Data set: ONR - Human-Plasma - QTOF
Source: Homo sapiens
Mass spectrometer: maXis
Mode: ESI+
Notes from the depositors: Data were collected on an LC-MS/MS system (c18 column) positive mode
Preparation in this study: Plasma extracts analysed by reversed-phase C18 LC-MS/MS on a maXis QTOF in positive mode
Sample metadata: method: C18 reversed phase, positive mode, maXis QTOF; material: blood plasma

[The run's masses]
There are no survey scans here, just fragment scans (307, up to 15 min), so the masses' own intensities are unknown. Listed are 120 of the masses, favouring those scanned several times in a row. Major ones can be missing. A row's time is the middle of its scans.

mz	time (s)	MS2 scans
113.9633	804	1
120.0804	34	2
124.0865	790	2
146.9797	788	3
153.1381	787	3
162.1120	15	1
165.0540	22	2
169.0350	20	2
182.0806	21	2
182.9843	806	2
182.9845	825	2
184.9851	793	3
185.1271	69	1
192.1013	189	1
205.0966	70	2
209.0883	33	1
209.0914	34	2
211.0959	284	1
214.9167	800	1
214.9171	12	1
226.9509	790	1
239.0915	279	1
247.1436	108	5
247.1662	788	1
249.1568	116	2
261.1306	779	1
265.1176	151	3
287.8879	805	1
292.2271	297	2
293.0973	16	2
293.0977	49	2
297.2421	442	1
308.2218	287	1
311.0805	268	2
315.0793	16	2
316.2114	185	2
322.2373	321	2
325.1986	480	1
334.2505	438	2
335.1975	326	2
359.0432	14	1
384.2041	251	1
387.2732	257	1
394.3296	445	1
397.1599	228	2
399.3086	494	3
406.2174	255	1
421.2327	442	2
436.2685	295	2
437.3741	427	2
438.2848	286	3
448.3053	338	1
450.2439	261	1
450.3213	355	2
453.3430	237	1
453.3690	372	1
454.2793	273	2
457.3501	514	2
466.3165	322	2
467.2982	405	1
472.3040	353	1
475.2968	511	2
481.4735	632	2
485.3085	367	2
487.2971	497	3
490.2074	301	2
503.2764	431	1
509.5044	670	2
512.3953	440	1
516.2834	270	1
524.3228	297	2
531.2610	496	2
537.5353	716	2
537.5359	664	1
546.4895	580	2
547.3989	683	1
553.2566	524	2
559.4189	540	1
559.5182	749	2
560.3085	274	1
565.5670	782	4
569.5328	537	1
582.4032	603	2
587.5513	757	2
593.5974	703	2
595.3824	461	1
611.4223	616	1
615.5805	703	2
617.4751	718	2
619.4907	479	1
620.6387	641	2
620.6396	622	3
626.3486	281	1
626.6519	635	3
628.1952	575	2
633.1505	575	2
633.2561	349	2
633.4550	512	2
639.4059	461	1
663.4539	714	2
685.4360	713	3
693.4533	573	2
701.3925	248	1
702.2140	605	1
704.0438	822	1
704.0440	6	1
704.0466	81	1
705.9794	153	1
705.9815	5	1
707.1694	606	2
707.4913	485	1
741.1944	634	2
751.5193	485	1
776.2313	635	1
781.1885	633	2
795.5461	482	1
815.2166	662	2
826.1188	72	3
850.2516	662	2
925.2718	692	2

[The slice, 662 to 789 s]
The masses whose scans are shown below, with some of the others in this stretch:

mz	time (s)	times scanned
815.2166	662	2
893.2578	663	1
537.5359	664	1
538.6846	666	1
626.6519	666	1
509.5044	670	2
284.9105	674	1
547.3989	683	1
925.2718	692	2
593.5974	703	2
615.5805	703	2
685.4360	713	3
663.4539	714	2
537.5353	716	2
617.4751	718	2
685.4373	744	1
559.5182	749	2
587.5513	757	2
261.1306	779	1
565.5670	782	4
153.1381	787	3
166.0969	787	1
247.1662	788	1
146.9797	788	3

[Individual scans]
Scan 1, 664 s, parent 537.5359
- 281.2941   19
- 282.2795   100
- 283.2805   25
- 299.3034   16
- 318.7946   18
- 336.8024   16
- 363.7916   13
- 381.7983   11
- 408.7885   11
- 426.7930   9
Tentatively N-[2-(hexadecanoylamino)ethyl]hexadecanamide, CCCCCCCCCCCCCCCC(=O)NCCNC(=O)CCCCCCCCCCCCCCC or a related isomer (C34H68N2O2, [M+H]+). Likely class: Fatty Acyls.
Annotated peaks: 281.2941: C18H37N2+ | 282.2795: C18H36NO+ | 299.3034: C18H39N2O+

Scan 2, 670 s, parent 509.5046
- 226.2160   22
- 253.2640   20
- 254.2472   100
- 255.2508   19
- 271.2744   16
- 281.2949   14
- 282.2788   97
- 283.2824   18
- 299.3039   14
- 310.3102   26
Tentatively N-[2-(tetradecanoylamino)ethyl]hexadecanamide, CCCCCCCCCCCCCCCC(=O)NCCNC(=O)CCCCCCCCCCCCC or a related isomer (C32H64N2O2, [M+H]+). Likely class: Fatty Acyls.
Annotated peaks: 226.2160: C14H28NO+ | 253.2640: C16H33N2+ | 254.2472: C16H32NO+ | 271.2744: C16H35N2O+ | 281.2949: C18H37N2+ | 282.2788: C18H36NO+ | 299.3039: C18H39N2O+ | 310.3102: C20H40NO+

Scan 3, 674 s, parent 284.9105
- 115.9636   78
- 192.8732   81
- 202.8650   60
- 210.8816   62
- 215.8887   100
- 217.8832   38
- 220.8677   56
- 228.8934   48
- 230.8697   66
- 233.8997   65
Likely inorganic or metal-containing ion.

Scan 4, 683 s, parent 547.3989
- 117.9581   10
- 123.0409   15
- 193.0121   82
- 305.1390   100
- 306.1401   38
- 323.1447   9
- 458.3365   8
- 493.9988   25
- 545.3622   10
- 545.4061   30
Ion formula C33H55O6+; adduct and structure open. A better scan would help confirm this.

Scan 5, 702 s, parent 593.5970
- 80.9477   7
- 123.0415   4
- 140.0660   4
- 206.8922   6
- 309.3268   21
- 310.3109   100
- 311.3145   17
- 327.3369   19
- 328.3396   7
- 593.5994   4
Tentatively CCCCCCCCCCCCCCCCCC(=O)NCCNC(=O)CCCCCCCCCCCCCCCCC or a related isomer (C38H76N2O2, [M+H]+). A better scan would help confirm this.
Annotated peaks: 309.3268: C20H41N2+ | 310.3109: C20H40NO+ | 327.3369: C20H43N2O+ | 593.5994: C38H77N2O2+ (precursor)

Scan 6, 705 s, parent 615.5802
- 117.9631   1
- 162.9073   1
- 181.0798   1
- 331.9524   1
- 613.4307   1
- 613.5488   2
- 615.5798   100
Elutes with scan 5, and together they fit one molecule, C38H76N2O2, as [M+H]+ there and [M+Na]+ here. Going by this scan only: Likely inorganic or metal-containing ion.

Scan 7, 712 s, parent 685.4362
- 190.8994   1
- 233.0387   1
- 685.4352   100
Ion formula C42H63NaO4P+; adduct and structure open. This ion alone may not settle the call.

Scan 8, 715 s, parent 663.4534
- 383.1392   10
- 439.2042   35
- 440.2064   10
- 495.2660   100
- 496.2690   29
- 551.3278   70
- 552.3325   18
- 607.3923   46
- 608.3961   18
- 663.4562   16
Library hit: Tris(2,4-di-tert-butylphenyl)phosphate; C42H63O4P; [M+H]+; CC(C)(C)c1ccc(OP(=O)(Oc2ccc(C(C)(C)C)cc2C(C)(C)C)Oc2ccc(C(C)(C)C)cc2C(C)(C)C)c(C(C)(C)C)c1. Compound class: Organic phosphoric acids and derivatives.
Annotated peaks: 383.1392: C22H24O4P+ | 495.2660: C30H40O4P+ | 551.3278: C34H48O4P+ | 663.4562: C42H64O4P+ (precursor)

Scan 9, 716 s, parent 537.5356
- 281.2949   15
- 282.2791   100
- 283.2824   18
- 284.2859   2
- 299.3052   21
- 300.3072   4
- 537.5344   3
Tentatively N-[2-(hexadecanoylamino)ethyl]hexadecanamide, CCCCCCCCCCCCCCCC(=O)NCCNC(=O)CCCCCCCCCCCCCCC or a related isomer (C34H68N2O2, [M+H]+). Likely class: Fatty Acyls.
Annotated peaks: 281.2949: C18H37N2+ | 282.2791: C18H36NO+ | 299.3052: C18H39N2O+ | 537.5344: C34H69N2O2+ (precursor)

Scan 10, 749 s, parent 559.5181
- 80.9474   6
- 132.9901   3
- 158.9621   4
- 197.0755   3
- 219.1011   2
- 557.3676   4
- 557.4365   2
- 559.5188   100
Likely inorganic or metal-containing ion. A better scan would help confirm this.

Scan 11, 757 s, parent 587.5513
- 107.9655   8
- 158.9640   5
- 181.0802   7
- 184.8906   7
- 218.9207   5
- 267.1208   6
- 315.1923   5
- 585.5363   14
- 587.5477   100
Likely inorganic or metal-containing ion.

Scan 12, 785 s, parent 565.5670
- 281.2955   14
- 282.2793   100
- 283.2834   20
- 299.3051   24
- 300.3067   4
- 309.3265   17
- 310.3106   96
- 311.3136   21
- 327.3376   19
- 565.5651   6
[M+H]+ of C36H72N2O2; probably N-[2-(hexadecanoylamino)ethyl]octadecanamide, CCCCCCCCCCCCCCCCCC(=O)NCCNC(=O)CCCCCCCCCCCCCCC or a near isomer. Likely class: Fatty Acyls.
Annotated peaks: 281.2955: C18H37N2+ | 282.2793: C18H36NO+ | 299.3051: C18H39N2O+ | 309.3265: C20H41N2+ | 310.3106: C20H40NO+ | 565.5651: C36H73N2O2+ (precursor)

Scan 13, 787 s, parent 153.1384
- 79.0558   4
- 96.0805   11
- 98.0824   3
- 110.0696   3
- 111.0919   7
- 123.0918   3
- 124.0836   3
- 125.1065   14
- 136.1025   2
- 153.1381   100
Ion formula C9H17N2+; adduct and structure open. Likely class: Azepanes. A better scan would help confirm this.
Annotated peaks: 96.0805: C6H10N+ (C3H7N lost) | 111.0919: C6H11N2+ (C3H6 lost) | 123.0918: C7H11N2+ (C2H6 lost) | 125.1065: C7H13N2+ (C2H4 lost) | 153.1381: C9H17N2+ (precursor)

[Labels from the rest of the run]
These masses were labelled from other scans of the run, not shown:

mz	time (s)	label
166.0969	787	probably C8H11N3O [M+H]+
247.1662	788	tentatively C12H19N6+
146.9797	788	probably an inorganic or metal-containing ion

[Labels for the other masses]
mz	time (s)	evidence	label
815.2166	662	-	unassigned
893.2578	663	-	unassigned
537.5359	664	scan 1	tentatively N-[2-(hexadecanoylamino)ethyl]hexadecanamide or an isomer, C34H68N2O2 [M+H]+, usually a lab contaminant
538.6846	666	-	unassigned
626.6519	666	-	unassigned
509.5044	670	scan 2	tentatively N-[2-(tetradecanoylamino)ethyl]hexadecanamide or an isomer, C32H64N2O2 [M+H]+, usually a lab contaminant
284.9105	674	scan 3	probably an inorganic or metal-containing ion
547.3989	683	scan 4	probably C33H55O6+
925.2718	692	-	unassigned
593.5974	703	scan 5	tentatively CCCCCCCCCCCCCCCCCC(=O)NCCNC(=O)CCCCCCCCCCCCCCCCC or an isomer, C38H76N2O2 [M+H]+, usually a lab contaminant
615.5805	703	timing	probably [M+Na]+ of the molecule that gives 593.5974 (C38H76N2O2), usually a lab contaminant
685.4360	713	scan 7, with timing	probably [M+Na]+ of the molecule that gives 663.4539 (putatively Tris(2,4-di-tert-butylphenyl)phosphate), usually a lab contaminant
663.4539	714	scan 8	putatively Tris(2,4-di-tert-butylphenyl)phosphate, C42H63O4P [M+H]+, usually a lab contaminant
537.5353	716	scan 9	tentatively N-[2-(hexadecanoylamino)ethyl]hexadecanamide or an isomer, C34H68N2O2 [M+H]+, usually a lab contaminant
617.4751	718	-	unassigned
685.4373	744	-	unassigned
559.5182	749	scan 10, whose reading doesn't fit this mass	unassigned
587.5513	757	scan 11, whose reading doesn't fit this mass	unassigned
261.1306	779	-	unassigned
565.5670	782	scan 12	likely N-[2-(hexadecanoylamino)ethyl]octadecanamide or an isomer, C36H72N2O2 [M+H]+, usually a lab contaminant
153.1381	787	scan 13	probably C9H17N2+

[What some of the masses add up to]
- At 703 s, 2 masses probably come from one molecule, tentatively CCCCCCCCCCCCCCCCCC(=O)NCCNC(=O)CCCCCCCCCCCCCCCCC or an isomer (C38H76N2O2), usually a lab contaminant: 593.5974 [M+H]+ and 615.5805 [M+Na]+.
- At 714 s, 2 masses probably come from one molecule, putatively Tris(2,4-di-tert-butylphenyl)phosphate (C42H63O4P), usually a lab contaminant: 663.4539 [M+H]+ and 685.4360 [M+Na]+.